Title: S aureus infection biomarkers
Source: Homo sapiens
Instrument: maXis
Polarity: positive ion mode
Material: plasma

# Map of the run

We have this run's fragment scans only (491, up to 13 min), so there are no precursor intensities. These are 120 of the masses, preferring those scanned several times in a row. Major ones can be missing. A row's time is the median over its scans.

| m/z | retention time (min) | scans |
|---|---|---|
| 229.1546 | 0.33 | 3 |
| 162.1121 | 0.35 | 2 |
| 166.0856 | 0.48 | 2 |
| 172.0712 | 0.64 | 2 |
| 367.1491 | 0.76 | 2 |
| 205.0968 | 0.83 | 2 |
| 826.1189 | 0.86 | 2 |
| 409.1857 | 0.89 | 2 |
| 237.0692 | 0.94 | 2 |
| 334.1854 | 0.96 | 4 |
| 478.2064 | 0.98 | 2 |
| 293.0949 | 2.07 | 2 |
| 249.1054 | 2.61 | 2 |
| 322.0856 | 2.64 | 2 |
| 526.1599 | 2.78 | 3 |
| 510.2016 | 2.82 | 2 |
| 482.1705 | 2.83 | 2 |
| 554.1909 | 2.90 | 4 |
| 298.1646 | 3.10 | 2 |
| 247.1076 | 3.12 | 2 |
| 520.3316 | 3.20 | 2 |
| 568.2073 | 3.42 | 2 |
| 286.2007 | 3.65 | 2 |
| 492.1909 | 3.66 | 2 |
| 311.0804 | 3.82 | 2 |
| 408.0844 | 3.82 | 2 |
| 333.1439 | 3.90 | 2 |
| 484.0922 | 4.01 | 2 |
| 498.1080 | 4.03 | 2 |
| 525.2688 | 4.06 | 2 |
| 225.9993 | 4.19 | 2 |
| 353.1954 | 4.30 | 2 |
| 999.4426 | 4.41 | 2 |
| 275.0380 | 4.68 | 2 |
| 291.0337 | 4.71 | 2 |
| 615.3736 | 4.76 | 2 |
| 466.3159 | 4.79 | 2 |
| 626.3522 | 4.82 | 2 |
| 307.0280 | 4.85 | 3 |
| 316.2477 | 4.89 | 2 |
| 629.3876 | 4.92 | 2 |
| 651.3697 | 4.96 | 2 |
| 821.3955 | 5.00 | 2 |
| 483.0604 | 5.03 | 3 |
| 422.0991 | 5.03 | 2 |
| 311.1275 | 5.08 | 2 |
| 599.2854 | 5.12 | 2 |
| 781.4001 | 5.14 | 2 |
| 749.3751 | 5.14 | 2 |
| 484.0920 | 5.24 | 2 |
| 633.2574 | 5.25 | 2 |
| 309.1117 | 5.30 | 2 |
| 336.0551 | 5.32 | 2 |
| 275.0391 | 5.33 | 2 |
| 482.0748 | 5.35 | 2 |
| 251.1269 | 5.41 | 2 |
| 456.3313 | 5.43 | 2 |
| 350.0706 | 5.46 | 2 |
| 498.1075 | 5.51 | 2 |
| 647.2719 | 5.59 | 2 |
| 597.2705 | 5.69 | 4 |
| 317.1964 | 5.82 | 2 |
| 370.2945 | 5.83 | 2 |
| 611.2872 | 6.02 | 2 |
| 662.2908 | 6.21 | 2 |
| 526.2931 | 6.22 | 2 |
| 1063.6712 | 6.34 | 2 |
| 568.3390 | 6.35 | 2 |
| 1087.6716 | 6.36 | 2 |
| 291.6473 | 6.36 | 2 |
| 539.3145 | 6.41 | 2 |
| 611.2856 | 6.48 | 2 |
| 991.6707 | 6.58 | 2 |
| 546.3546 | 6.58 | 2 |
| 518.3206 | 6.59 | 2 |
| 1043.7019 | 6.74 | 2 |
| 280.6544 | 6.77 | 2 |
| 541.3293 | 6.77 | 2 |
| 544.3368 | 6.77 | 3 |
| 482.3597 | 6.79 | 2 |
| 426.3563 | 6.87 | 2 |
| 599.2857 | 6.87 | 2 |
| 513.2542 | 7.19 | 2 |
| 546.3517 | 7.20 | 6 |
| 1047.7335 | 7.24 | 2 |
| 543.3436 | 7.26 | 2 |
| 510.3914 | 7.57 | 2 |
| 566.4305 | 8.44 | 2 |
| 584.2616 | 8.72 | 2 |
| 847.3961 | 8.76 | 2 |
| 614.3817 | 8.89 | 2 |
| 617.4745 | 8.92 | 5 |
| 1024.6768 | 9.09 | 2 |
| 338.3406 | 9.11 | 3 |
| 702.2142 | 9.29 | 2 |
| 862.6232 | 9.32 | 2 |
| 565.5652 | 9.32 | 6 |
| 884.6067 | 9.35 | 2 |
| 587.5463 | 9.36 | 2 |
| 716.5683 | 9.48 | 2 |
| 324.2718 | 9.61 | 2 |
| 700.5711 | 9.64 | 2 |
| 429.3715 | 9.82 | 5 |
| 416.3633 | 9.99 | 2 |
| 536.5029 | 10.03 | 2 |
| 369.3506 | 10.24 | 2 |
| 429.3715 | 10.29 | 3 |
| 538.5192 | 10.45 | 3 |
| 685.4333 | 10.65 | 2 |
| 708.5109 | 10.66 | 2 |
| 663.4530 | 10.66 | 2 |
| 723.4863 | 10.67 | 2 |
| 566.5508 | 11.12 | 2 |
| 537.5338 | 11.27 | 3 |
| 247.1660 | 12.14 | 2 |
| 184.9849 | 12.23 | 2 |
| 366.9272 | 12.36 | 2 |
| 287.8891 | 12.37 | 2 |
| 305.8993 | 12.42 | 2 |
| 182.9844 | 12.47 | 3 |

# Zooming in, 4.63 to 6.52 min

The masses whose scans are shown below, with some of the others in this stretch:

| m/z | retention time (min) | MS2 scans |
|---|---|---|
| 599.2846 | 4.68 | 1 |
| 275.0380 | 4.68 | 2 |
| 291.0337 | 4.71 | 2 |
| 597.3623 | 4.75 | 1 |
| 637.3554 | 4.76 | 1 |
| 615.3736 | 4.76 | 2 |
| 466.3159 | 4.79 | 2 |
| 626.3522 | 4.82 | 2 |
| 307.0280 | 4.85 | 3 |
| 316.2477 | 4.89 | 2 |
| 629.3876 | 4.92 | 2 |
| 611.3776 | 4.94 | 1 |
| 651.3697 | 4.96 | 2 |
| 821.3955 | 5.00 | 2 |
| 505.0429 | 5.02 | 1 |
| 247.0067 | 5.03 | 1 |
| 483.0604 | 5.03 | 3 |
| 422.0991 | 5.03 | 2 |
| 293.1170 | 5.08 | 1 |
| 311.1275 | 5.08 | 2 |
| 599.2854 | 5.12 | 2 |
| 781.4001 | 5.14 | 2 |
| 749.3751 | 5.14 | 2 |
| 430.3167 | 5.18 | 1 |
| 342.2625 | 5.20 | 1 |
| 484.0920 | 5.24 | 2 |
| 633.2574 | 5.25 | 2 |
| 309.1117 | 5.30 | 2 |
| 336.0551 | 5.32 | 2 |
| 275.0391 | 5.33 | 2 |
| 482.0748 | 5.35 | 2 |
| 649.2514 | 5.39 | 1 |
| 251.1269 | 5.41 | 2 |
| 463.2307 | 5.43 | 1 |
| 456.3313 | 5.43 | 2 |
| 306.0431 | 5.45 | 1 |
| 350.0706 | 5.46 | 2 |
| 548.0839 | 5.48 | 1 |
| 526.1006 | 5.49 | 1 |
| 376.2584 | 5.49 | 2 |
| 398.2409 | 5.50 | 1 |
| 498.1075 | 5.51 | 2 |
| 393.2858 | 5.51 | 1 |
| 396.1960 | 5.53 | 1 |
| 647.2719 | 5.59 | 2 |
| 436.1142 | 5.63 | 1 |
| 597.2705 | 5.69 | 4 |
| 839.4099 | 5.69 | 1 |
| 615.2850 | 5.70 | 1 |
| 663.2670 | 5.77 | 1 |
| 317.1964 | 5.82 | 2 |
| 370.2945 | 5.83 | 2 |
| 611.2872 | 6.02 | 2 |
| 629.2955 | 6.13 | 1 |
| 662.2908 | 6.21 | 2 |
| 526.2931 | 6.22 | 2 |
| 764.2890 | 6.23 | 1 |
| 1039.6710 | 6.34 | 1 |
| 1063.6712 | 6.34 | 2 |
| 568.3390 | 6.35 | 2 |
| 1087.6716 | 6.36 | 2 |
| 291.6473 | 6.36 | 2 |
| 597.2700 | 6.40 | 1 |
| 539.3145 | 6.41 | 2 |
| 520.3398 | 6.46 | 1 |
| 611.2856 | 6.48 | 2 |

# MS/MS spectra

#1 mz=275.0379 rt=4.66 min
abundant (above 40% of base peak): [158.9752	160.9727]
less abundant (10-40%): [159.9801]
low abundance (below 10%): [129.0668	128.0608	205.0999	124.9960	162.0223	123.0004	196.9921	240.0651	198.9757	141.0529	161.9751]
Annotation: Tentative composition C16H13Cl2+.
Peaks: 158.9752 C7H5Cl2+ (C9H8 lost); 205.0999 C16H13+ (Cl2 lost)

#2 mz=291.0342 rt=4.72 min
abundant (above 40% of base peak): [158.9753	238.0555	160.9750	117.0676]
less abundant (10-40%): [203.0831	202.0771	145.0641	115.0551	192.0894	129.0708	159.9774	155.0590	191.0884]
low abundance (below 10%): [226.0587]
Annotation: Candidate ion formulas, none certain: C8H11ClF3N2O4+ 1.00. The first would be C8H10ClF3N2O4 as [M+H]+. If C8H11ClF3N2O4+: fragment formulas: 129.0708 C7H10FO+, 115.0551 C6H8FO+.

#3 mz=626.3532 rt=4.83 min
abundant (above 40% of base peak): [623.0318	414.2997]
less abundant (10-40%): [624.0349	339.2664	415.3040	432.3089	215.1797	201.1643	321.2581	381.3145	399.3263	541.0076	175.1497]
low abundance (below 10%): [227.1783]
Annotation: The ion is C32H52NO11+. A better scan would help confirm this.

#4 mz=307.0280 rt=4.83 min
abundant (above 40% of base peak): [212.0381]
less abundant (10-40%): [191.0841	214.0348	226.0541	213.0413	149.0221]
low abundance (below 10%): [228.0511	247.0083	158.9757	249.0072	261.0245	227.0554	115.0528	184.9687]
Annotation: C16H13Cl2O2+; most likely C16H12Cl2O2 as [M+H]+. No structure assigned.
Peaks: 158.9757 C7H5Cl2+ (C9H8O2 lost); 191.0841 C15H11+ (CH2Cl2O2 lost); 212.0381 C14H9Cl+•; 226.0541 C15H11Cl+•

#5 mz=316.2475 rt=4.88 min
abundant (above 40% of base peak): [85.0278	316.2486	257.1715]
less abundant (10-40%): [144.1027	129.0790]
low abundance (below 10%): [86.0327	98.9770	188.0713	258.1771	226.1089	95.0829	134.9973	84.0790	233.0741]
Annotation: The ion is C17H34NO4+. Likely class: Fatty Acyls. A better scan would help confirm this.
Peaks: 85.0278 C4H5O2+; 316.2486 precursor

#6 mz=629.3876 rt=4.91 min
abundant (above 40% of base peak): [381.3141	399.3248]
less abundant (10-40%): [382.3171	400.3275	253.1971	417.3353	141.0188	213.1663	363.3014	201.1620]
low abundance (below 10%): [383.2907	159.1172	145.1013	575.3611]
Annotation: The ion is C33H57O11+. A better scan would help confirm this.

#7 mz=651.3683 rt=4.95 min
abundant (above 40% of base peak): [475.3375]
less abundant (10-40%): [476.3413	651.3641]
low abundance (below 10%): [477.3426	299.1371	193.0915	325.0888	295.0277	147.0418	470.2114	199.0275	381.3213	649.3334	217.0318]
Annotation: C33H56NaO11+; most likely C33H56O11 as [M+Na]+. No structure assigned. Likely class: Steroids and steroid derivatives.
Structure candidates for C33H56O11 [M+Na]+, most likely first: 10% CC(CC(CC(C)(C)O)OC1OC(C(=O)O)C(O)C(O)C1O)C1CCC2C3C(O)CC4CC(O)CCC4(C)C3CC(O)C12C; 90% not listed
Peaks: 475.3375 C27H48NaO5+ (C6H8O6 lost); 651.3641 precursor

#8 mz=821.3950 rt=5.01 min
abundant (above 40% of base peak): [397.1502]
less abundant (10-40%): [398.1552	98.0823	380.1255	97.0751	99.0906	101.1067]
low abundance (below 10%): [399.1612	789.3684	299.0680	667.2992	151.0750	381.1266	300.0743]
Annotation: Tentatively COC1C=COC2(C)Oc3c(C)c(O)c4c(c3C2=O)C(=O)C(C=NN2CCN(C)CC2)=C(NC(=O)C(C)=CC=CC(C)C(O)C(C)C(O)C(C)C(OC(C)=O)C1C)C4=O (C43H56N4O12, [M+H]+). Likely class: Naphthofurans.
Structure candidates for C43H56N4O12 [M+H]+, most likely first: 59% COC1C=COC2(C)Oc3c(C)c(O)c4c(c3C2=O)C(=O)C(C=NN2CCN(C)CC2)=C(NC(=O)C(C)=CC=CC(C)C(O)C(C)C(O)C(C)C(OC(C)=O)C1C)C4=O; 4% COC1C=COC2(C)OC3C#CC(=O)c4c(O)c(c(C=NN5CCN(C)CC5)c(O)c4C3=C2O)NC(=O)C(C)=CC=CC(C)C(O)C(C)C(O)C(C)C(OC(C)=O)C1C; 3% COC1C=COC2(C)Oc3c(C)c(O)c4c(O)c(c(C=NN=CN5CCCC5)c(O)c4c3C2=O)NC(=O)C(C)=CC=CC(C)C(O)C(C)C(O)C(C)C(OC(C)=O)C1C; 34% not listed
Peaks: 97.0751 C5H9N2+; 99.0906 C5H11N2+; 101.1067 C5H13N2+; 151.0750 C9H11O2+; 299.0680 C20H11O3+; 300.0743 C18H10N3O2+; 380.1255 C25H18NO3+; 789.3684 C42H53N4O11+ (CH4O lost)

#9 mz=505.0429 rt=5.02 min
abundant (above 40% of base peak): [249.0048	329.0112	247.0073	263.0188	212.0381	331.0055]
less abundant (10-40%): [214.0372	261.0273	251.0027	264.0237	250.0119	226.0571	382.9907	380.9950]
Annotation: Precursor loses C6H8O6 to 329.0112.

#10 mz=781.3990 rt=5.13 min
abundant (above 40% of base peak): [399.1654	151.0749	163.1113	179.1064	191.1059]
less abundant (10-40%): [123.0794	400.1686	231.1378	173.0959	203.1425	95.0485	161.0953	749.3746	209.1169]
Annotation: [M+H]+ of C41H56N4O11, probably 25-O-Desacetyl rifabutin, COC1C=COC2(C)Oc3c(C)c(O)c4c(O)c(c(C=NN5CCN(C)CC5)c(O)c4c3C2=O)NC(=O)C(C)=CC=CC(C)C(O)C(C)C(O)C(C)C(O)C1C. Likely class: Naphthofurans.
Structure candidates for C41H56N4O11 [M+H]+, most likely first: 74% 25-O-Desacetyl rifabutin, COC1C=COC2(C)Oc3c(C)c(O)c4c(O)c(c(C=NN5CCN(C)CC5)c(O)c4c3C2=O)NC(=O)C(C)=CC=CC(C)C(O)C(C)C(O)C(C)C(O)C1C; 26% not listed
Peaks: 95.0485 C6H7O+; 123.0794 C8H11O+; 151.0749 C9H11O2+; 161.0953 C11H13O+; 163.1113 C11H15O+; 173.0959 C12H13O+; 179.1064 C11H15O2+; 191.1059 C12H15O2+; 203.1425 C14H19O+; 209.1169 C12H17O3+; 231.1378 C15H19O2+; 749.3746 C40H53N4O10+ (CH4O lost)

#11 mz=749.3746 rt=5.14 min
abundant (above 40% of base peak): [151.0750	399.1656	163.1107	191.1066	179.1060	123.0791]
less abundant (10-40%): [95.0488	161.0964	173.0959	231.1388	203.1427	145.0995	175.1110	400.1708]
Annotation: Low-mass fragments fit 95.0488 C6H7O+.

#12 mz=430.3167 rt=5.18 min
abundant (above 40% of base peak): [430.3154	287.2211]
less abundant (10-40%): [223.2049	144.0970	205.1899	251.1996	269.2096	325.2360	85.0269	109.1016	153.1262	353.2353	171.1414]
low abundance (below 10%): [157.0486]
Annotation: The ion is C23H44NO6+.
Peaks: 109.1016 C8H13+; 153.1262 C10H17O+; 157.0486 C7H9O4+; 223.2049 C15H27O+; 251.1996 C16H27O2+ (C7H17NO4 lost); 269.2096 C16H29O3+ (C7H15NO3 lost); 287.2211 C16H31O4+ (C7H13NO2 lost); 325.2360 C19H33O4+ (C4H11NO2 lost); 430.3154 precursor

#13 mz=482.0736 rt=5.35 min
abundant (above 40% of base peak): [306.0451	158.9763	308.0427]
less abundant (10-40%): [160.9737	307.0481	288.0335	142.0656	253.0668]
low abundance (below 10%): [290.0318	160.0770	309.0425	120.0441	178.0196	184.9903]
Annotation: Tentative composition C22H22Cl2NO7+.

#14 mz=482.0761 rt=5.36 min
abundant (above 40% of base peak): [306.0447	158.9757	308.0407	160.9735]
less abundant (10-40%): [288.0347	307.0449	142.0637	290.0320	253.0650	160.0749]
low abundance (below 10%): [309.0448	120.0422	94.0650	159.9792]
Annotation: Precursor loses C6H8O6 to 306.0447. Low-mass fragments fit 94.0650 C6H8N+.

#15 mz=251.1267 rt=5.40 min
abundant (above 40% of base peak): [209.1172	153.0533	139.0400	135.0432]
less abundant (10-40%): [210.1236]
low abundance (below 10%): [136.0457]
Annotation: C14H19O4+; most likely C14H18O4 as [M+H]+. No structure assigned.
Peaks: 135.0432 C8H7O2+ (C6H12O2 lost); 153.0533 C8H9O3+ (C6H10O lost); 209.1172 C12H17O3+ (C2H2O lost); 210.1236 C12H18O3+•

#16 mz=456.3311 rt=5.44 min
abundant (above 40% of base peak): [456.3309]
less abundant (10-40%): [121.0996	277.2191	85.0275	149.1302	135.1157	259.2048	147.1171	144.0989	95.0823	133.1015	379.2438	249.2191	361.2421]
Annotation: Low-mass fragments fit 135.1157 C10H15+, 85.0275 C4H5O2+.

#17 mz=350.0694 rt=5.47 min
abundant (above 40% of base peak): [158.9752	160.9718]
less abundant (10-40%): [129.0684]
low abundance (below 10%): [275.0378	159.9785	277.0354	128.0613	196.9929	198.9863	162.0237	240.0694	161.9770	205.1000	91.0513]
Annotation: The ion is C18H18Cl2NO2+.
Peaks: 129.0684 C10H9+; 158.9752 C7H5Cl2+ (C11H13NO2 lost); 275.0378 C16H13Cl2+ (C2H5NO2 lost)

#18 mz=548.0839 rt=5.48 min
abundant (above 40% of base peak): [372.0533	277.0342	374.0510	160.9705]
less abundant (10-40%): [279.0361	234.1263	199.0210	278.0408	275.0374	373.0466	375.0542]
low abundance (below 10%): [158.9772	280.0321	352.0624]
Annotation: [M+Na]+ of C24H25Cl2NO8; a weak lead is Sertraline carbamoyl glucuronide, CN(C(=O)OC1OC(C(=O)O)C(O)C(O)C1O)C1CCC(c2ccc(Cl)c(Cl)c2)c2ccccc21 or something close to it. Likely class: Organooxygen compounds. Another ion of the same compound would help confirm this.
Peaks: 160.9705 C4HO7+; 199.0210 C6H8NaO6+; 234.1263 C17H16N+; 275.0374 C16H13Cl2+; 277.0342 C13H9O7+; 279.0361 C12H9NO7+•; 280.0321 C11H12ClNNaO4+; 372.0533 C20H16Cl2NO2+ (C4H9NaO6 lost); 373.0466 C19H14ClO6+ (C5H11ClNNaO2 lost); 374.0510 C14H19Cl2NNaO5+ (C10H6O3 lost)

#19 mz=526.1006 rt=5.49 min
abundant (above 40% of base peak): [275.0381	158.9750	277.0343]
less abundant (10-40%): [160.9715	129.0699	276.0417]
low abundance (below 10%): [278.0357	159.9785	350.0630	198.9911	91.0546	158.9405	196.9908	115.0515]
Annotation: Appears at about the same time as scan 18, and the two masses fit one molecule, C24H25Cl2NO8, as [M+Na]+ there and [M+H]+ here. So this ion is probably C24H26Cl2NO8+.
Peaks: 129.0699 C10H9+; 158.9750 C7H5Cl2+; 160.9715 C4HO7+; 275.0381 C16H13Cl2+; 277.0343 C13H9O7+

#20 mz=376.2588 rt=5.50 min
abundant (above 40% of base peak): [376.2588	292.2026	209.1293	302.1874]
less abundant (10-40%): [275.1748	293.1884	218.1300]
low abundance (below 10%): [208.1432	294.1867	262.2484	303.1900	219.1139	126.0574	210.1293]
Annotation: [M+H]+ of C21H33N3O3, probably CC(C)(C)C(=O)Nc1cc(NC(=O)C(C)(C)C)cc(NC(=O)C(C)(C)C)c1. Likely class: Benzene and substituted derivatives.
Structure candidates for C21H33N3O3 [M+H]+, most likely first: 70% CC(C)(C)C(=O)Nc1cc(NC(=O)C(C)(C)C)cc(NC(=O)C(C)(C)C)c1; 30% not listed
Peaks: 208.1432 C11H18N3O+ (C10H16O2 lost); 218.1300 C14H18O2+•; 275.1748 C16H23N2O2+ (*c1cc(NC(=O)C(C)(C)C)cc(NC(=O)C(C)(C)C)c1); 292.2026 C18H28O3+•; 302.1874 C19H26O3+•; 376.2588 precursor

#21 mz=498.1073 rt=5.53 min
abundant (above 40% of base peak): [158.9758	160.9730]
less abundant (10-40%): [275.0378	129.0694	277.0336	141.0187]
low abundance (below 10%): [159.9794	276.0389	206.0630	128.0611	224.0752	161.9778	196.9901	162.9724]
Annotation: Tentative composition C23H26Cl2NO7+.
Structure candidates for C23H25Cl2NO7 [M+H]+, most likely first: 9% CN(OC1OC(C(=O)O)C(O)C(O)C1O)C1CCC(c2ccc(Cl)c(Cl)c2)c2ccccc21; 7% CON(C1CCC(c2ccc(Cl)c(Cl)c2)c2ccccc21)C1OC(C(=O)O)C(O)C(O)C1O (in silico); 84% not listed
Peaks: 129.0694 C10H9+; 158.9758 C7H5Cl2+; 275.0378 C16H13Cl2+; 277.0336 C13H9O7+

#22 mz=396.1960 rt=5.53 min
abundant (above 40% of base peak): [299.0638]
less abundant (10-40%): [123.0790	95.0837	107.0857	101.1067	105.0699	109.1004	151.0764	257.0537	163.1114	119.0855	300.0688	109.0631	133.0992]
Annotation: Low-mass fragments fit 163.1114 C11H15O+, 119.0855 C9H11+, 109.1004 C8H13+, 107.0857 C8H11+, 105.0699 C8H9+, 101.1067 C5H13N2+.

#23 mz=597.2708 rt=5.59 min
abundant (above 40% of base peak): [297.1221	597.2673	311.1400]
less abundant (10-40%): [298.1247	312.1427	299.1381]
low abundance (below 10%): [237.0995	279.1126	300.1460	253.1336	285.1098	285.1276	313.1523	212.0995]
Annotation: C34H37N4O6+; most likely C34H36N4O6 as [M+H]+. No structure assigned. Likely class: Tetrapyrroles and derivatives.
Structure candidates for C34H36N4O6 [M+H]+, most likely first: 5% C=CC1=C(C)C(C=c2[nH]c(=Cc3[nH]c(C=C4NC(=O)C(C)=C4C=C)c(C)c3CCC(=O)O)c(CCC(=O)OC)c2C)=NC1=O (in silico); 5% C=CC1=C(C)C(C=c2[nH]c(=Cc3[nH]c(C=C4NC(=O)C(C)=C4C=C)c(C)c3CCC(=O)OC)c(CCC(=O)O)c2C)=NC1=O (in silico); 90% not listed
Peaks: 253.1336 C16H17N2O+; 279.1126 C17H15N2O2+; 285.1276 C21H17O+; 297.1221 C17H17N2O3+; 299.1381 C17H19N2O3+; 311.1400 C21H17N3+•; 313.1523 C18H21N2O3+; 597.2673 precursor

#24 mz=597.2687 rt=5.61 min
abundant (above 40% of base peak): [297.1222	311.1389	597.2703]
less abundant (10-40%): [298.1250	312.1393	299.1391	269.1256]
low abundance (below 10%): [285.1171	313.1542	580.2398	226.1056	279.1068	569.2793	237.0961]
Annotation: C34H37N4O6+; most likely C34H36N4O6 as [M+H]+. No structure assigned. Likely class: Tetrapyrroles and derivatives.
Structure candidates for C34H36N4O6 [M+H]+, most likely first: 5% C=CC1=C(C)C(C=c2[nH]c(=Cc3[nH]c(C=C4NC(=O)C(C)=C4C=C)c(C)c3CCC(=O)O)c(CCC(=O)OC)c2C)=NC1=O (in silico); 5% C=CC1=C(C)C(C=c2[nH]c(=Cc3[nH]c(C=C4NC(=O)C(C)=C4C=C)c(C)c3CCC(=O)OC)c(CCC(=O)O)c2C)=NC1=O (in silico); 90% not listed
Peaks: 226.1056 C11H16NO4+; 237.0961 C10H13N4O3+; 269.1256 C13H19NO5+•; 279.1068 C12H15N4O4+; 285.1171 C11H17N4O5+; 297.1222 C17H17N2O3+; 299.1391 C17H19N2O3+; 311.1389 C18H19N2O3+; 313.1542 C18H21N2O3+; 580.2398 C34H34N3O6+ (NH3 lost); 597.2703 precursor

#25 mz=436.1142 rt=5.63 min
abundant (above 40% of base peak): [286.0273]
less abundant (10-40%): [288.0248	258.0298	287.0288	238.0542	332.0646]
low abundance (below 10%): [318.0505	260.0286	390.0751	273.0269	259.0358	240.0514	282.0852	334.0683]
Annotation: C21H23ClNO7+; most likely C21H22ClNO7 as [M+H]+. No structure assigned.

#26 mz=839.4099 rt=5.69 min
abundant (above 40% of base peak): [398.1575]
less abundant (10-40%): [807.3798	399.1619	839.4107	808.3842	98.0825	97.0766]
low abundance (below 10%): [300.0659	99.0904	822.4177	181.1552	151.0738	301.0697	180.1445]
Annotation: C43H59N4O13+; most likely C43H58N4O13 as [M+H]+. No structure assigned. Likely class: Naphthofurans. A better scan would help confirm this.
Structure candidates for C43H58N4O13 [M+H]+, most likely first: 4% COC1C=COC2(C)Oc3c(C)c(O)c4c(O)c(c(C=NN5CCN(C)CC5)c(O)c4c3C2=O)NC(=O)C2(C)OC2C=CC(C)C(O)C(C)C(O)C(C)C(OC(C)=O)C1C; 4% COC1C=COC2(C)Oc3c(C)c(O)c4c(O)c(c(C=NN5CCN(C)CC5)c(O)c4c3C2=O)NC(=O)C(C)=CC=CC(C)C(O)C(CO)C(O)C(C)C(OC(C)=O)C1C; 3% COC1C=COC2(C)Oc3c(C)c(O)c4c(O)c(c(C=NN5CCN(C)CC5)c(O)c4c3C2=O)NC(=O)C(C)=CC=CC(C)C(O)C(C)C(O)C(C)C(OC(C)=O)C1(C)O; 3% COC1C=COC2(C)Oc3c(C)c(O)c4c(O)c(c(C=[N+]([O-])N5CCN(C)CC5)c(O)c4c3C2=O)NC(=O)C(C)=CC=CC(C)C(O)C(C)C(O)C(C)C(OC(C)=O)C1C; 86% not listed
Peaks: 97.0766 C5H9N2+; 99.0904 C5H11N2+; 300.0659 C7H14N3O10+; 398.1575 C22H24NO6+; 807.3798 C42H55N4O12+ (CH4O lost); 808.3842 C42H56N4O12+•; 839.4107 precursor

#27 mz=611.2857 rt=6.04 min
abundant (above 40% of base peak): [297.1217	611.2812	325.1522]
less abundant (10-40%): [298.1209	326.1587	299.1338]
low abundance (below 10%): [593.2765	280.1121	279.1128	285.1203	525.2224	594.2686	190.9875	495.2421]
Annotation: Tentative composition C35H39N4O6+.
Structure candidates for C35H38N4O6 [M+H]+, most likely first: 7% C=CC1=C(C)C(C=c2[nH]c(=Cc3[nH]c(C=C4NC(=O)C(C)=C4C=C)c(C)c3CCC(=O)OCC)c(CCC(=O)O)c2C)=NC1=O (in silico); 6% C=CC1=C(C)C(O)=NC1=Cc1[nH]c(C=C2N=C(C=C3N=C(O)C(C=C)=C3C)C(C)=C2CCC(=O)OC)c(CCC(=O)OC)c1C; 3% C=CC1=C(C)C(=Cc2[nH]c(C=c3[nH]c(=CC4=NC(=O)C(C)=C4C=C)c(C)c3CCC(=O)O)c(CCC(=O)OCC)c2C)NC1=O (in silico); 84% not listed
Peaks: 279.1128 C17H15N2O2+; 280.1121 C21H14N+; 297.1217 C17H17N2O3+; 298.1209 C21H16NO+; 299.1338 C12H19N4O5+; 325.1522 C19H21N2O3+; 326.1587 C16H24NO6+; 525.2224 C33H33O6+ (C2H6N4 lost); 593.2765 C35H37N4O5+ (H2O lost); 611.2812 precursor

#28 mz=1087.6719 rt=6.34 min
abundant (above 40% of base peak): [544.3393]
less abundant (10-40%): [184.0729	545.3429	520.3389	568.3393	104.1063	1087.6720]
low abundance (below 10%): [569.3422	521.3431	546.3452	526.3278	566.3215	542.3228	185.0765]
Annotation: The ion is C56H101N2O14P2+. Much of the strong signal is not assigned to this ion.

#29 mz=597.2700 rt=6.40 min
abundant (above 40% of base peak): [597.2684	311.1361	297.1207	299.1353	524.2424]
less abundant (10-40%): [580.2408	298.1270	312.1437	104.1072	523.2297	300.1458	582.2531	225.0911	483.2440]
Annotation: The ion is C34H37N4O6+. Likely class: Tetrapyrroles and derivatives. A better scan would help confirm this.
Peaks: 104.1072 C5H14NO+; 225.0911 C15H13O2+; 297.1207 C17H17N2O3+; 300.1458 C17H20N2O3+•; 311.1361 C18H19N2O3+; 312.1437 C15H22NO6+; 523.2297 C31H31N4O4+ (C3H6O2 lost); 524.2424 C33H34NO5+ (CH3N3O lost); 580.2408 C34H34N3O6+ (NH3 lost); 597.2684 precursor

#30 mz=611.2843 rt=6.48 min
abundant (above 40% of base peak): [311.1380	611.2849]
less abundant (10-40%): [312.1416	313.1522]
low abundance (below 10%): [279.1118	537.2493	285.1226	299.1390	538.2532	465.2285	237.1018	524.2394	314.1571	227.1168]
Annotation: C35H39N4O6+; most likely C35H38N4O6 as [M+H]+. No structure assigned. Likely class: Tetrapyrroles and derivatives.
Peaks: 279.1118 C17H15N2O2+; 311.1380 C18H19N2O3+; 313.1522 C18H21N2O3+; 611.2849 precursor

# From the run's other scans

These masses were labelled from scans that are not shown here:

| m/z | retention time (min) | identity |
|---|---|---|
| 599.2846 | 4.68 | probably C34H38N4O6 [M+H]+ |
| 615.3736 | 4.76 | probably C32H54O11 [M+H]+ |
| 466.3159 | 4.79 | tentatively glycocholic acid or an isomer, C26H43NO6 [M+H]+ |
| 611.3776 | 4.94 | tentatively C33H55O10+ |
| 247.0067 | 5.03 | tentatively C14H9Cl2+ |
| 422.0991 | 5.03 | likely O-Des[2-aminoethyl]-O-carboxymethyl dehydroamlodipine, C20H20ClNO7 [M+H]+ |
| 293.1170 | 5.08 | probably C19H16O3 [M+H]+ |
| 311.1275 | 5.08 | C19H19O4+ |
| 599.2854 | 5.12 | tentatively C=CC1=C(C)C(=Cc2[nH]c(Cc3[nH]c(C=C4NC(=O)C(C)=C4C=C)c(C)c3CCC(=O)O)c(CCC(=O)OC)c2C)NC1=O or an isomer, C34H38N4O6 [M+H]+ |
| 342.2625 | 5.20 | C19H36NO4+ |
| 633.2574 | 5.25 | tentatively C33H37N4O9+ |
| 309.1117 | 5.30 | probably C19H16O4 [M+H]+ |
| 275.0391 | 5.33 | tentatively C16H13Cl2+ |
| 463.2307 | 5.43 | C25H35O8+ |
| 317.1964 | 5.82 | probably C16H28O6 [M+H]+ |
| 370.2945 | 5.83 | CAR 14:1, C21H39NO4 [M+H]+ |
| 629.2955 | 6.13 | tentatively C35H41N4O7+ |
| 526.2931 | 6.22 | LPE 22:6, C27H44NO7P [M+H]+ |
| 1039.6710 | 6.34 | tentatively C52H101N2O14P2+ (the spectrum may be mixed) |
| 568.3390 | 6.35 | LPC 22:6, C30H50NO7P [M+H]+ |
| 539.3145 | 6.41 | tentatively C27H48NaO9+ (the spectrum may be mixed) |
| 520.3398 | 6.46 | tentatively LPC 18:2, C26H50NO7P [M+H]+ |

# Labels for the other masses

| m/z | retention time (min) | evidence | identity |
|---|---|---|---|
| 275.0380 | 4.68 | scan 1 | tentatively C16H13Cl2+ |
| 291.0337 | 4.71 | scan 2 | unknown |
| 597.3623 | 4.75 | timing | probably [M+H-H2O]+ of the molecule that gives 615.3736 (C32H54O11) |
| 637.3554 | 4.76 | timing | probably [M+Na]+ of the molecule that gives 615.3736 (C32H54O11) |
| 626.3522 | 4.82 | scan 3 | probably C32H52NO11+ |
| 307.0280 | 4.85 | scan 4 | probably C16H12Cl2O2 [M+H]+ |
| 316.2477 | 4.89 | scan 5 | probably C17H34NO4+ |
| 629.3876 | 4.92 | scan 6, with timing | probably [M+H]+ of the molecule that gives 651.3697 (C33H56O11) |
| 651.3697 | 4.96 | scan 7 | probably C33H56O11 [M+Na]+ |
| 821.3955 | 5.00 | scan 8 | tentatively COC1C=COC2(C)Oc3c(C)c(O)c4c(c3C2=O)C(=O)C(C=NN2CCN(C)CC2)=C(NC(=O)C(C)=CC=CC(C)C(O)C(C)C(O)C(C)C(OC(C)=O)C1C)C4=O, C43H56N4O12 [M+H]+ |
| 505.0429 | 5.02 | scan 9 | unknown |
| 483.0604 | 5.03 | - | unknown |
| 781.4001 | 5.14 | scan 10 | likely 25-O-Desacetyl rifabutin, C41H56N4O11 [M+H]+ |
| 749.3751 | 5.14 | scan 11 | unknown |
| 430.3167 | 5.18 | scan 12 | C23H44NO6+ |
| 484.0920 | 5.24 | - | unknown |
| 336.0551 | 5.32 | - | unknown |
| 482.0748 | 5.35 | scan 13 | tentatively C22H22Cl2NO7+ |
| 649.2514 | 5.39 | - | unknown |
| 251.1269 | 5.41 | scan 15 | probably C14H18O4 [M+H]+ |
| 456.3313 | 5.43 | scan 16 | unknown |
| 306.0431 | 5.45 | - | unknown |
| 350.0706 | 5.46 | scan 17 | C18H18Cl2NO2+ |
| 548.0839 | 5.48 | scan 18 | tentatively Sertraline carbamoyl glucuronide or an isomer, C24H25Cl2NO8 [M+Na]+ |
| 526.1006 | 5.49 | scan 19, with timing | probably [M+H]+ of the molecule that gives 548.0839 (tentatively Sertraline carbamoyl glucuronide or an isomer) |
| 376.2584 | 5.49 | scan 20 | likely CC(C)(C)C(=O)Nc1cc(NC(=O)C(C)(C)C)cc(NC(=O)C(C)(C)C)c1, C21H33N3O3 [M+H]+, usually a lab contaminant |
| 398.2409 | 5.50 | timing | probably [M+Na]+ of the molecule that gives 376.2584 (C21H33N3O3), usually a lab contaminant |
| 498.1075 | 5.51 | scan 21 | tentatively C23H26Cl2NO7+ |
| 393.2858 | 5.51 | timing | probably [M+NH4]+ of the molecule that gives 376.2584 (C21H33N3O3), usually a lab contaminant |
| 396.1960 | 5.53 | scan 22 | unknown |
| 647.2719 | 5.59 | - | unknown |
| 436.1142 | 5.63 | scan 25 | probably C21H22ClNO7 [M+H]+ |
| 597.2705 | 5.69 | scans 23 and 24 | probably C34H36N4O6 [M+H]+ |
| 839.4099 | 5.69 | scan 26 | probably C43H58N4O13 [M+H]+ |
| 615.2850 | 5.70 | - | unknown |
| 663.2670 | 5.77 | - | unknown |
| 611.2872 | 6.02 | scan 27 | tentatively C35H39N4O6+ |
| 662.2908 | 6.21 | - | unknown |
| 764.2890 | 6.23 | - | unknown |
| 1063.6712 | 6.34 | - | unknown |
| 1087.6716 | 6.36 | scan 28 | probably C56H101N2O14P2+ (the spectrum may be mixed) |
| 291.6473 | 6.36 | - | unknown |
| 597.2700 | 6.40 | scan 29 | probably C34H37N4O6+ |
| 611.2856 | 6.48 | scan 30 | probably C35H38N4O6 [M+H]+ |

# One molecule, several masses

- At 4.76 min, 3 masses probably come from one molecule, C32H54O11: 615.3736 [M+H]+, 637.3554 [M+Na]+ and 597.3623 [M+H-H2O]+.
- At 4.96 min, 2 masses probably come from one molecule, C33H56O11: 651.3697 [M+Na]+ and 629.3876 [M+H]+.
- At 5.48 min, 2 masses probably come from one molecule, tentatively Sertraline carbamoyl glucuronide or an isomer (C24H25Cl2NO8): 548.0839 [M+Na]+ and 526.1006 [M+H]+.
- At 5.49 min, 3 masses probably come from one molecule, likely CC(C)(C)C(=O)Nc1cc(NC(=O)C(C)(C)C)cc(NC(=O)C(C)(C)C)c1 (C21H33N3O3), usually a lab contaminant: 376.2584 [M+H]+, 398.2409 [M+Na]+ and 393.2858 [M+NH4]+.